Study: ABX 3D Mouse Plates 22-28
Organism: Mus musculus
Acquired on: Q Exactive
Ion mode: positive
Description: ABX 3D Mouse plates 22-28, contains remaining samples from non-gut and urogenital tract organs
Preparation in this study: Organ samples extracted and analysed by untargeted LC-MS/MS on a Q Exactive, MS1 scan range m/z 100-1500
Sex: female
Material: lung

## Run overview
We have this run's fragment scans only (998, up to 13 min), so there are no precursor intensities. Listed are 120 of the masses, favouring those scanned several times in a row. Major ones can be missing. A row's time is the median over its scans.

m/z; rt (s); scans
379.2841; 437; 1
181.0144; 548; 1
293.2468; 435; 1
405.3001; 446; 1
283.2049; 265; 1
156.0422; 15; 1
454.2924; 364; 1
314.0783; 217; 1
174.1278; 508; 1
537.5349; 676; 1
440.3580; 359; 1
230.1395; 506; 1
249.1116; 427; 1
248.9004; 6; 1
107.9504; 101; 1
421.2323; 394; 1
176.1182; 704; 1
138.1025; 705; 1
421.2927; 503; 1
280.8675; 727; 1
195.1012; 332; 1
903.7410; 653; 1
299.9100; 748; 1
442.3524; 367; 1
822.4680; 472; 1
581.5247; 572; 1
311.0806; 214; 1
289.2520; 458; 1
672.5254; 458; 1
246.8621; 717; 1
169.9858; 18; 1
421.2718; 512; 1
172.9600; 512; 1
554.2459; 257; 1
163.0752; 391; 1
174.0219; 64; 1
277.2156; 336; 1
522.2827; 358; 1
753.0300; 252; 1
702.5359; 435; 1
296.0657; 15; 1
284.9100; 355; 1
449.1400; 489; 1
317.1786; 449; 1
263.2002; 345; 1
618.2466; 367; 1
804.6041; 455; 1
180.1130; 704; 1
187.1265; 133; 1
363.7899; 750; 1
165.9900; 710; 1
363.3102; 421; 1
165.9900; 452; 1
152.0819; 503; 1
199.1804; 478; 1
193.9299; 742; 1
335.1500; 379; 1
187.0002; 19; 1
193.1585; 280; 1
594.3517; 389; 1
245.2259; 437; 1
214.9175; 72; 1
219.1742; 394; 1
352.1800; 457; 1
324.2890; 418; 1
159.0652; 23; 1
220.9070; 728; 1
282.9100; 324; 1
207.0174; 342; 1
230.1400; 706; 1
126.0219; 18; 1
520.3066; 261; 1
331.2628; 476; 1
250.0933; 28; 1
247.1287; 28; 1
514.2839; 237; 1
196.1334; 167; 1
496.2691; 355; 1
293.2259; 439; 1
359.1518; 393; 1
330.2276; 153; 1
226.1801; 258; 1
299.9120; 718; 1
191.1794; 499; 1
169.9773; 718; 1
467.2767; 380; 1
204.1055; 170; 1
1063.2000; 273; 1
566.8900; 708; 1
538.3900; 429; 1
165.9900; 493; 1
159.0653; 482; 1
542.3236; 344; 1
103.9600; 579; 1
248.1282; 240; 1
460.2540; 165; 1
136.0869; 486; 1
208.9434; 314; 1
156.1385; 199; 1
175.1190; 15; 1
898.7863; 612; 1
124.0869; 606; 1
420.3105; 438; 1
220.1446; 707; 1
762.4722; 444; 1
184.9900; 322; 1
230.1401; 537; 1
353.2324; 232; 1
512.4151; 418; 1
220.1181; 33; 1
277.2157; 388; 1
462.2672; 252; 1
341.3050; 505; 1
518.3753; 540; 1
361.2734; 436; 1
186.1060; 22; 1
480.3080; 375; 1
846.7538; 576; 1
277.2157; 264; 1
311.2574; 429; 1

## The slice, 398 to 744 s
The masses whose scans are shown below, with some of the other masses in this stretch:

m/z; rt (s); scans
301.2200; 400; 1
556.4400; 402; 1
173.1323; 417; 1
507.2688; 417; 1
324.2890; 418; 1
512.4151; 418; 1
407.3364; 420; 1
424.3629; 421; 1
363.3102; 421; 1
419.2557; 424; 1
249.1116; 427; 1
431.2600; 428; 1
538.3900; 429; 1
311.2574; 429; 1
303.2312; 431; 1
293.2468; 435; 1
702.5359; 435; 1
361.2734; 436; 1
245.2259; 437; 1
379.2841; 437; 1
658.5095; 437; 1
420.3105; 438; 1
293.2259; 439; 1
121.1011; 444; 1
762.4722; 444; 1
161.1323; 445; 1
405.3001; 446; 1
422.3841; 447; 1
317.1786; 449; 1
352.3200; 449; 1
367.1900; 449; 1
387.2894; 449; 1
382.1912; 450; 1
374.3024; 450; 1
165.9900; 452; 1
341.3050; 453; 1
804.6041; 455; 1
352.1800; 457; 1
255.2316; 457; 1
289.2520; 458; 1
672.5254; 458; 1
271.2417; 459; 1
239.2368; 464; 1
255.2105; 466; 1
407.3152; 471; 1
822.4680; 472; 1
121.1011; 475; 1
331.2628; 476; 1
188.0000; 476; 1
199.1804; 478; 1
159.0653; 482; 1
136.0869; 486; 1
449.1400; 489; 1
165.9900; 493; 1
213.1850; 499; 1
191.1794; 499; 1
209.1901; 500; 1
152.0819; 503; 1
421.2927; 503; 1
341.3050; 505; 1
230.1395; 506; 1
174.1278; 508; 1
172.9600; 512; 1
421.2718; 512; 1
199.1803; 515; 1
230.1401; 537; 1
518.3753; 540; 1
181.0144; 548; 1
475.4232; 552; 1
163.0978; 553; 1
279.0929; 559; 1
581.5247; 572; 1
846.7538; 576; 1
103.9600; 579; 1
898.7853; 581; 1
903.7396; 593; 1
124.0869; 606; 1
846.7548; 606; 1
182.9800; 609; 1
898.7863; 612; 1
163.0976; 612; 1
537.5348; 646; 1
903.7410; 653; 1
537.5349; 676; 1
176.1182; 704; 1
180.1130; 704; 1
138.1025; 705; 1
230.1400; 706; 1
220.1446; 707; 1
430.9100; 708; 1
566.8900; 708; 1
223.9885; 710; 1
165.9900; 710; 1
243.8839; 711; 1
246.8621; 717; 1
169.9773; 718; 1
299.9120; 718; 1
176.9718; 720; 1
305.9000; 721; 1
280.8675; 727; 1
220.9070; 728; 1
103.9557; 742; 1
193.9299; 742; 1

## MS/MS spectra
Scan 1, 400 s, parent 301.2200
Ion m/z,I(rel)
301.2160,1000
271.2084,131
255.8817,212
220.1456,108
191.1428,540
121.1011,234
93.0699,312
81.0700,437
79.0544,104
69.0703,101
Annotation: Low-mass fragments fit 93.0699 C7H9+, 81.0700 C6H9+, 79.0544 C6H7+, 69.0703 C5H9+. Ranked ion formulas (unconfirmed): C17H33O2S+, score 0.36. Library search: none.

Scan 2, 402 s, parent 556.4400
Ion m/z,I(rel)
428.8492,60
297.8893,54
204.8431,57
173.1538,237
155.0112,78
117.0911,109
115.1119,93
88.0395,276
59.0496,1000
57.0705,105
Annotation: Assigned ions: 173.1538 C10H21O2+, 117.0911 C6H13O2+, 59.0496 C3H7O+. Best ion formula, uncertain: C28H62NO9+. Estimated probability 0.87. Class: Organooxygen compounds.

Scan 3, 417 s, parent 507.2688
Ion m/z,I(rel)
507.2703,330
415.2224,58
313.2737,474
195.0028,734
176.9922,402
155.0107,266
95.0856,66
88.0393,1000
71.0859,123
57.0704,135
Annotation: Assigned ions: 313.2737 C19H37O3+, 195.0028 C3H9NaO6P+, 176.9922 C3H7NaO5P+, 57.0704 C4H9+. Best ion formula, uncertain: C22H45NaO9P+. Estimated probability 0.62.

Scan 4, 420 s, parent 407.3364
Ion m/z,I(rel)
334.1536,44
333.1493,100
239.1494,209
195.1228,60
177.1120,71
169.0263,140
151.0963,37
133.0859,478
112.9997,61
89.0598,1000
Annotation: Assigned ions: 239.1494 C10H23O6+, 195.1228 C8H19O5+, 151.0963 C6H15O4+. Tentative: Laureth-5 (C22H46O6, [M+H]+), CCCCCCCCCCCCOCCOCCOCCOCCOCCO, or a close isomer. Chain, branch and double-bond positions are not determined. Class: Organic oxygen compounds / Organooxygen compounds.

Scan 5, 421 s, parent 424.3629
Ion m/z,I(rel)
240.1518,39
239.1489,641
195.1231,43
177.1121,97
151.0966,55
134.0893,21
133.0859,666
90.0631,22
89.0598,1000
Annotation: Comes out with scan 4, and the two masses fit one molecule, C22H46O6, as [M+H]+ there and [M+NH4]+ here. Assigned product ions: 239.1489 C10H23O6+, 195.1231 C8H19O5+, 151.0966 C6H15O4+. [M+NH4]+ of C22H46O6; probably Laureth-5, CCCCCCCCCCCCOCCOCCOCCOCCOCCO or a near isomer. Estimated probability 0.78. Class: Organooxygen compounds.
Ranked candidates for C22H46O6 [M+NH4]+:
Laureth-5, CCCCCCCCCCCCOCCOCCOCCOCCOCCO, p=49%
CCCCCCCCCCC(C)OCCOCCOCCOCCOCCO, p=17%
CCCCCCCCCC(CC)OCCOCCOCCOCCOCCO, p=9%
CCCCCCCC(CCCC)OCCOCCOCCOCCOCCO, p=4%
not listed, p=21%

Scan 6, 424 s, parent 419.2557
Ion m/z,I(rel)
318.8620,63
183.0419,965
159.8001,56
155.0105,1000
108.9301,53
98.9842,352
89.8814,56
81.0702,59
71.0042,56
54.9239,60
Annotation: Ranked ion formulas (unconfirmed): C21H40O6P+, score 0.71. If right, neutral C21H39O6P, [M+H]+. If C21H40O6P+: peaks explained: 183.0419 C5H12O5P+, 155.0105 C3H8O5P+, 98.9842 H4O4P+. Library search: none.

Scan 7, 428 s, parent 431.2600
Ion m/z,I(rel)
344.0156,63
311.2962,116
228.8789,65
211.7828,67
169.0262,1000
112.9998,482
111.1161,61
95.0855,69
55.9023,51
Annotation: Low-mass fragments fit 111.1161 C8H15+, 95.0855 C7H11+. No formula scored well. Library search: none.

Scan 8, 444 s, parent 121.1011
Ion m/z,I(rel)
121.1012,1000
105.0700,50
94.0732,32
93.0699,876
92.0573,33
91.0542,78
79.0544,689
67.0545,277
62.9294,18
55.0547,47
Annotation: Fragment formulas: 105.0700 C8H9+, 93.0699 C7H9+, 91.0542 C7H7+, 79.0544 C6H7+, 67.0545 C5H7+, 55.0547 C4H7+. Composition C9H13+; not identified further. May be an in-source fragment. Estimated probability 1.00.

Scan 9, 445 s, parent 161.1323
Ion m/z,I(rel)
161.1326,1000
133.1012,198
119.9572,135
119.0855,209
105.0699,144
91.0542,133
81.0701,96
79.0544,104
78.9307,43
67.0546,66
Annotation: Assigned ions: 133.1012 C10H13+, 119.0855 C9H11+, 105.0699 C8H9+, 91.0542 C7H7+. Composition C12H17+; not identified further. Estimated probability 1.00.
Ranked candidates for C12H18O [M+H-H2O]+:
CC1(C)C2CC=C(C3(O)CC3)C1C2, p=10%
2-ethenyl-6-ethylidenebicyclo[2.2.2]octan-2-ol, C=CC1(O)CC2CCC1C(=CC)C2, p=8%
not listed, p=82%

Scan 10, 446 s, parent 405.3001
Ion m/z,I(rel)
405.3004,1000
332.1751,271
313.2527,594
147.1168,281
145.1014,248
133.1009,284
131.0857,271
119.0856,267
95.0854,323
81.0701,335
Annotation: Fragment formulas: 313.2527 C22H33O+, 147.1168 C11H15+, 133.1009 C10H13+, 131.0857 C10H11+, 95.0854 C7H11+, 81.0701 C6H9+. Ion C25H41O4+, likely [M+H]+ of C25H40O4; structure open. Estimated probability 0.92. Class: Glycerolipids.

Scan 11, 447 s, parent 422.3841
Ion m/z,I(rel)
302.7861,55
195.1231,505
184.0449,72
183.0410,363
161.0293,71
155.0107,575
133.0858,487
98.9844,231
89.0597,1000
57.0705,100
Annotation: Assigned product ions: 195.1231 C8H19O5+, 57.0705 C4H9+. [M+NH4]+ of C23H48O5; a weak lead is 2-[2-[2-(2-pentadecoxyethoxy)ethoxy]ethoxy]ethanol, CCCCCCCCCCCCCCCOCCOCCOCCOCCO or something close to it. Estimated probability 0.69.

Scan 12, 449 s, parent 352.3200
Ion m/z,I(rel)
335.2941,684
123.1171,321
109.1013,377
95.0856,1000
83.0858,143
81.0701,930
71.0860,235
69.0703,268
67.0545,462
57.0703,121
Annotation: Ion C22H42NO2+, likely [M+NH4]+ of C22H38O2; structure open. Estimated probability 0.90. Class: Fatty Acyls.

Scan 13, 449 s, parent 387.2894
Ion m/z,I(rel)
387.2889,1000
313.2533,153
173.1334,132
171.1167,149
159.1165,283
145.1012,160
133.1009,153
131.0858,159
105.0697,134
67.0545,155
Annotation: Comes out with scan 10, and together they fit one molecule, C25H40O4, as [M+H]+ there and [M+H-H2O]+ here. That would make the ion C25H39O3+.

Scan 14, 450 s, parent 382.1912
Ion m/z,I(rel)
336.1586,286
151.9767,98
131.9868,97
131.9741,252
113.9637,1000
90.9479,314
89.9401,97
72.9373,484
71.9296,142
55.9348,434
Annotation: Likely iron adduct ion: FeC18H34N2O3+. Estimated probability 0.76.

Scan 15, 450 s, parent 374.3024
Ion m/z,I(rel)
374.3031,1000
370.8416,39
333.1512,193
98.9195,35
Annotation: Composition C22H41NNaO2+; not identified further. This ion alone may not settle the call.

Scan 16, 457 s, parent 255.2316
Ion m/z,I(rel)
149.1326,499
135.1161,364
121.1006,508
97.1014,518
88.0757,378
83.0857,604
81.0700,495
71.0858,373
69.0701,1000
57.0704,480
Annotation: Fragment formulas: 121.1006 C9H13+, 97.1014 C7H13+, 83.0857 C6H11+, 69.0701 C5H9+. Composition C16H31O2+; not identified further. Estimated probability 1.00.

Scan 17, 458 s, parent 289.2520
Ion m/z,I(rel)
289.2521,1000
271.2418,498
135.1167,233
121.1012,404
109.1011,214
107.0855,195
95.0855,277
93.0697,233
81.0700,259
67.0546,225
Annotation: Mass differences fit H2O to 271.2418. Assigned ions: 271.2418 C20H31+, 135.1167 C10H15+, 121.1012 C9H13+, 95.0855 C7H11+, 93.0697 C7H9+, 81.0700 C6H9+. Ion C20H33O+, likely [M+H-H2O]+ of C20H34O2; structure open. Estimated probability 0.84. Class: Fatty Acyls.

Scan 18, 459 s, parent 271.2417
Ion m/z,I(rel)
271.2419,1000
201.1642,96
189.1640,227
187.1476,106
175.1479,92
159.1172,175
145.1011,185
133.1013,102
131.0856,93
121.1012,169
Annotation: Appears at about the same time as scan 17, and the two masses fit one molecule, C20H34O2, as [M+H-H2O]+ there and [M+H-2H2O]+ here. The ion is then C20H31+.

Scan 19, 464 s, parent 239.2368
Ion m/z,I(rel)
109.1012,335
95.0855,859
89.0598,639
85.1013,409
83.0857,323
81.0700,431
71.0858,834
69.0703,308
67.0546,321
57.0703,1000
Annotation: Peaks explained: 95.0855 C7H11+, 71.0858 C5H11+, 57.0703 C4H9+. Composition C16H31O+; not identified further. Estimated probability 1.00. Class: Fatty Acyls.

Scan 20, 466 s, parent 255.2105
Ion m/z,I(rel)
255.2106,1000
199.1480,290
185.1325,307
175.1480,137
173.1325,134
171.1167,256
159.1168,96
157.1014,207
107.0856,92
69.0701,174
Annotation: Assigned product ions: 199.1480 C15H19+, 185.1325 C14H17+, 171.1167 C13H15+. Composition C19H27+; not identified further. Estimated probability 0.99.

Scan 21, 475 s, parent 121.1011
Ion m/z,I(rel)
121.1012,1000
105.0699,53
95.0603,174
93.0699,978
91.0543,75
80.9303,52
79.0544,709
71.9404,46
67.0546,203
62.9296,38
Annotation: Fragments: 93.0699 C7H9+, 91.0543 C7H7+, 79.0544 C6H7+, 67.0546 C5H7+. Composition C9H13+; not identified further. Estimated probability 1.00.

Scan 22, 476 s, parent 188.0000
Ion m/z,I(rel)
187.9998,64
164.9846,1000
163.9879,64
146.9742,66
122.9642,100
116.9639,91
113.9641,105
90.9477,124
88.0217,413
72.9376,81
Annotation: Reads as inorganic or metal-containing ion. Estimated probability 0.80.

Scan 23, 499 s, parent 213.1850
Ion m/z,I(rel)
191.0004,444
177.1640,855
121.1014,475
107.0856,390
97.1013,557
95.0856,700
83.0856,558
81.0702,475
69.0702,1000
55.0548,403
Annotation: Assigned ions: 177.1640 C13H21+, 97.1013 C7H13+, 95.0856 C7H11+, 83.0856 C6H11+, 81.0702 C6H9+, 69.0702 C5H9+. Composition C13H25O2+; not identified further. Estimated probability 1.00.
Ranked candidates:
13-Hydroxytridecanoic acid, O=C(O)CCCCCCCCCCCCO as [M+H-H2O]+, p=4%
delta-Tridecalactone, CCCCCCCCC1CCCC(=O)O1 as [M+H]+, p=4%
8-hydroxytridecanoic acid, CCCCCC(O)CCCCCCC(=O)O as [M+H-H2O]+, p=3%
not listed, p=89%

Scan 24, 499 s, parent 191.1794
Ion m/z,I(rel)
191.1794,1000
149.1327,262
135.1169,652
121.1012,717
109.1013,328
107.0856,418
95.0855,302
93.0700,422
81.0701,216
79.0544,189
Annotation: Assigned ions: 135.1169 C10H15+, 121.1012 C9H13+. Composition C14H23+; not identified further. Estimated probability 1.00.

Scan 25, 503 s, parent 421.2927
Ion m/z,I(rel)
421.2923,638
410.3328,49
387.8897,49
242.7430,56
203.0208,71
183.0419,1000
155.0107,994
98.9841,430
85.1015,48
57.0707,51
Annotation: Ranked ion formulas (unconfirmed): C23H42NaO5+, score 0.09. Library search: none.

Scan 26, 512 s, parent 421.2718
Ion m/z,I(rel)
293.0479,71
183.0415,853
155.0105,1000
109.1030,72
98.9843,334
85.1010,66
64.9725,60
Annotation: Fragments: 183.0415 C5H12O5P+, 155.0105 C3H8O5P+, 98.9843 H4O4P+, 85.1010 C6H13+. Best ion formula, uncertain: C21H42O6P+. Estimated probability 0.58.

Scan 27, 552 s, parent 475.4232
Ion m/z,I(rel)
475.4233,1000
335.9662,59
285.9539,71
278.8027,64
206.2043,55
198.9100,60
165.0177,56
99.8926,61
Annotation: Composition C28H56N2NaO2+; not identified further. This ion alone may not settle the call.

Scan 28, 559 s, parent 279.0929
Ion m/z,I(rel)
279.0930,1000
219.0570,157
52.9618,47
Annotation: Best ion formula, uncertain: C18H16OP+. A better scan would help confirm this.

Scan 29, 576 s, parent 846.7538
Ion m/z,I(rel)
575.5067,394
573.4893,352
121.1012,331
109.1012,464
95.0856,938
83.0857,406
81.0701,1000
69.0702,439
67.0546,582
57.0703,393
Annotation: Assigned ions: 95.0856 C7H11+, 81.0701 C6H9+, 67.0546 C5H7+. triacylglycerol; TG 50:3; C53H96O6; [M+NH4]+. Sum composition; the individual chains are not resolved.

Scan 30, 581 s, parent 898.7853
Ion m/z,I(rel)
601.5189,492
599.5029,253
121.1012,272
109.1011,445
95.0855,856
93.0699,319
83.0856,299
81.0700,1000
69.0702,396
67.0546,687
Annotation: Fragment formulas: 601.5189 C39H69O4+, 95.0855 C7H11+, 81.0700 C6H9+, 67.0546 C5H7+. triacylglycerol; TG 54:5; C57H100O6; [M+NH4]+.

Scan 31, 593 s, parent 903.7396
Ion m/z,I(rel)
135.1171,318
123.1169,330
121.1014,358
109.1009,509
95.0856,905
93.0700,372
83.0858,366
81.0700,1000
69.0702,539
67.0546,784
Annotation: Assigned ions: 95.0856 C7H11+, 81.0700 C6H9+, 69.0702 C5H9+, 67.0546 C5H7+. Ion C57H100NaO6+, likely [M+Na]+ of C57H100O6; structure open. Estimated probability 0.88. Class: Glycerolipids.

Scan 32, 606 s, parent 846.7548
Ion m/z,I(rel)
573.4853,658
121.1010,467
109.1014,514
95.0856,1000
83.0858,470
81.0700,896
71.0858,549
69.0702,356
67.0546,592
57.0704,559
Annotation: Peaks explained: 573.4853 C37H65O4+, 95.0856 C7H11+, 81.0700 C6H9+. Lipid: TG 50:3 (C53H96O6, [M+NH4]+).

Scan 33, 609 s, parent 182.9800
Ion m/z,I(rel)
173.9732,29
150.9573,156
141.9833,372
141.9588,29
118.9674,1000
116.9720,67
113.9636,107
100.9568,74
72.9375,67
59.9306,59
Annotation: Reads as inorganic or metal-containing ion. Estimated probability 0.80.

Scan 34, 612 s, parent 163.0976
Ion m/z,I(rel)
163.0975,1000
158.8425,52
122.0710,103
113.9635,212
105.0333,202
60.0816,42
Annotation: Composition C8H11N4+; not identified further. A better scan would help confirm this.

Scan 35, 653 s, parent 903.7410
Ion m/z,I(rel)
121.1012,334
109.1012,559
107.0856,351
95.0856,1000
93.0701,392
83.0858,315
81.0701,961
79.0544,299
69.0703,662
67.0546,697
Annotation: Fragments: 95.0856 C7H11+, 81.0701 C6H9+, 69.0703 C5H9+, 67.0546 C5H7+. Ion C57H100NaO6+, likely [M+Na]+ of C57H100O6; structure open. Estimated probability 0.89. Class: Glycerolipids.

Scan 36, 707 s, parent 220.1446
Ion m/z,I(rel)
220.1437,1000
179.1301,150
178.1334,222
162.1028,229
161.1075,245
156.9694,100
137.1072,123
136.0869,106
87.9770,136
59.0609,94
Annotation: Mass differences fit C2H2O to 178.1334. Fragments: 178.1334 C10H16N3+, 162.1028 C9H12N3+, 161.1075 C10H13N2+, 137.1072 C8H13N2+, 136.0869 C7H10N3+, 59.0609 C2H7N2+. Ion C12H18N3O+, likely [M+H]+ of C12H17N3O; structure open. Estimated probability 0.78.

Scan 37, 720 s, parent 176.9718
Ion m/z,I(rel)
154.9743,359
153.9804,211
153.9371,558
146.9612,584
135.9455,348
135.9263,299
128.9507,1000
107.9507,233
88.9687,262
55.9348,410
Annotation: Reads as inorganic or metal-containing ion. Estimated probability 0.80.

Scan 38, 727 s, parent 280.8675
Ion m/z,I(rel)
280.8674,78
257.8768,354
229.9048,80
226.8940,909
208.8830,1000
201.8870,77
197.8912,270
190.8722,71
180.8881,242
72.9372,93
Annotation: Reads as inorganic or metal-containing ion. Estimated probability 0.80.

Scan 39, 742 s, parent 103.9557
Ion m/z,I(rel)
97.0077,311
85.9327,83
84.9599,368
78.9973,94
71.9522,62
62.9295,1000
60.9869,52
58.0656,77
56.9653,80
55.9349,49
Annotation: Reads as inorganic or metal-containing ion. Estimated probability 0.80.

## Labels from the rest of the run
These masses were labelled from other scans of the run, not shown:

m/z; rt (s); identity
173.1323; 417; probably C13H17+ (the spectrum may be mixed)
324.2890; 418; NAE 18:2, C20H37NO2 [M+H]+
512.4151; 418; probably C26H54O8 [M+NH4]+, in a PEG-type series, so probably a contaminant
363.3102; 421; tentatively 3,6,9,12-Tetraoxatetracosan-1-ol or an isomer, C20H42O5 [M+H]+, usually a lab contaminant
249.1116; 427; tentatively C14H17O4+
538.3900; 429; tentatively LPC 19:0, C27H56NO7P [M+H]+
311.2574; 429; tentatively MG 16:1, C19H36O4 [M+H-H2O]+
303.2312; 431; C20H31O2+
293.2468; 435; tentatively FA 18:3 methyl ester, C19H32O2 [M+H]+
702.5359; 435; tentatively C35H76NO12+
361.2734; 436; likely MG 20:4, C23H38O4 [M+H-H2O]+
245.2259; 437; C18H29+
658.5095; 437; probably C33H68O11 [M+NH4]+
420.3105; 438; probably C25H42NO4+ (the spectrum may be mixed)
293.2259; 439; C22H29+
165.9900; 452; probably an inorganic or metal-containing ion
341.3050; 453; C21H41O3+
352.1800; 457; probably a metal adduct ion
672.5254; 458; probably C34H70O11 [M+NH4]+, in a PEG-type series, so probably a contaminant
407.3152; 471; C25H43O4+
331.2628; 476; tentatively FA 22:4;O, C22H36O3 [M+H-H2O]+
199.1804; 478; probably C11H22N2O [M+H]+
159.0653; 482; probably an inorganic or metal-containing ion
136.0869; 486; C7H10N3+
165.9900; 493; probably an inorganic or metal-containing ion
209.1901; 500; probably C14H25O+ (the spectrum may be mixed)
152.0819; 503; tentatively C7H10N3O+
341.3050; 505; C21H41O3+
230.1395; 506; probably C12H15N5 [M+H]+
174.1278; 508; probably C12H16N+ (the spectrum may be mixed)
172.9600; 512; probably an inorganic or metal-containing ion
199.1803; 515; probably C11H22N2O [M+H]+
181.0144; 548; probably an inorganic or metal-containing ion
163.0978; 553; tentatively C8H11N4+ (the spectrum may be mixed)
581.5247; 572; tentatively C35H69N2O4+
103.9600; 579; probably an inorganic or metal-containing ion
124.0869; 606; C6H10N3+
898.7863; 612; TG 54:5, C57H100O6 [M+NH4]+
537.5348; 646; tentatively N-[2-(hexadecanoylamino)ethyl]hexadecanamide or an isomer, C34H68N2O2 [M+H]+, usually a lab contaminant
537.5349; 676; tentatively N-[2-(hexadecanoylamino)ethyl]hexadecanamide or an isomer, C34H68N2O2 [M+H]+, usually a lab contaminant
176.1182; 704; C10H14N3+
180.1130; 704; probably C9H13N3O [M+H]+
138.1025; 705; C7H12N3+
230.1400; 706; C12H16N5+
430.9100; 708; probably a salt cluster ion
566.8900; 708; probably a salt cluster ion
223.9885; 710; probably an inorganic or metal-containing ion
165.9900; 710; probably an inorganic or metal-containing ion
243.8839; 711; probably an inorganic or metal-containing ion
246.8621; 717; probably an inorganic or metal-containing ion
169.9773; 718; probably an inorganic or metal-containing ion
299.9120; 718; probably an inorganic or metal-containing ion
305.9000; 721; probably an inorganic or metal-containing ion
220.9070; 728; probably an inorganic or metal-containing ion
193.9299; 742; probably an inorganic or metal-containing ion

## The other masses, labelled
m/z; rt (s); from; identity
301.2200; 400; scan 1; unlabelled
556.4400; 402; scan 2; tentatively C28H62NO9+, in a PEG-type series, so probably a contaminant
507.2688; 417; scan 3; tentatively C22H45NaO9P+
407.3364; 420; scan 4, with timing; probably [M+H]+ of the molecule that gives 424.3629 (likely Laureth-5 or an isomer), usually a lab contaminant
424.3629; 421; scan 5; likely Laureth-5 or an isomer, C22H46O6 [M+NH4]+, usually a lab contaminant
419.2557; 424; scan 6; unlabelled
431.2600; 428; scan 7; unlabelled
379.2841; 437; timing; probably [M+H]+ of the molecule that gives 361.2734 (likely MG 20:4)
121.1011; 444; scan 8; C9H13+
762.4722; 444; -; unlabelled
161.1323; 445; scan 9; C12H17+
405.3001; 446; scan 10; probably C25H40O4 [M+H]+
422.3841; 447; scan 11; tentatively 2-[2-[2-(2-pentadecoxyethoxy)ethoxy]ethoxy]ethanol or an isomer, C23H48O5 [M+NH4]+, usually a lab contaminant
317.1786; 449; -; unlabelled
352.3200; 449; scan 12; probably C22H38O2 [M+NH4]+
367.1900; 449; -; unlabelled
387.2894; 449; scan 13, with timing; probably [M+H-H2O]+ of the molecule that gives 405.3001 (C25H40O4)
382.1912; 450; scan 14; probably an iron adduct ion
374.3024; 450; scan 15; probably C22H41NNaO2+
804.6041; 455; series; likely a PEG-type polymer or detergent, one of a series with steps of C2H4O
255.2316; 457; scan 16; C16H31O2+
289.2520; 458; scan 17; probably C20H34O2 [M+H-H2O]+
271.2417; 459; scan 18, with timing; probably [M+H-2H2O]+ of the molecule that gives 289.2520 (C20H34O2)
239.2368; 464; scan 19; C16H31O+
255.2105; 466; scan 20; C19H27+
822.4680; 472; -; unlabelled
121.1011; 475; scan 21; C9H13+
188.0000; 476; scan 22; probably an inorganic or metal-containing ion
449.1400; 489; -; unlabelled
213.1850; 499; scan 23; C13H25O2+
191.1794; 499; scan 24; C14H23+
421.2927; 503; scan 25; unlabelled
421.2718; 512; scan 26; tentatively C21H42O6P+
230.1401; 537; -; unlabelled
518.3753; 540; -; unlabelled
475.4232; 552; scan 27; probably C28H56N2NaO2+
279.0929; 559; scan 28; tentatively C18H16OP+
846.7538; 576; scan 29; TG 50:3, C53H96O6 [M+NH4]+
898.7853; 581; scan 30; TG 54:5, C57H100O6 [M+NH4]+
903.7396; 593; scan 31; probably C57H100O6 [M+Na]+
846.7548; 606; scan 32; TG 50:3, C53H96O6 [M+NH4]+
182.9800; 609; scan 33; probably an inorganic or metal-containing ion
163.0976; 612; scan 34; probably C8H11N4+
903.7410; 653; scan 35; probably C57H100O6 [M+Na]+
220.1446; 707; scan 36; probably C12H17N3O [M+H]+
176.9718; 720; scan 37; probably an inorganic or metal-containing ion
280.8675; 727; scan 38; probably an inorganic or metal-containing ion
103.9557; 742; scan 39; probably an inorganic or metal-containing ion

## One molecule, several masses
- At 421 s, 2 masses probably come from one molecule, likely Laureth-5 or an isomer (C22H46O6), usually a lab contaminant: 424.3629 [M+NH4]+ and 407.3364 [M+H]+.
- At 436 s, 2 masses probably come from one molecule, likely MG 20:4 (C23H38O4): 361.2734 [M+H-H2O]+ and 379.2841 [M+H]+.
- At 446 s, 2 masses probably come from one molecule, C25H40O4: 405.3001 [M+H]+ and 387.2894 [M+H-H2O]+.
- At 458 s, 2 masses probably come from one molecule, C20H34O2: 289.2520 [M+H-H2O]+ and 271.2417 [M+H-2H2O]+.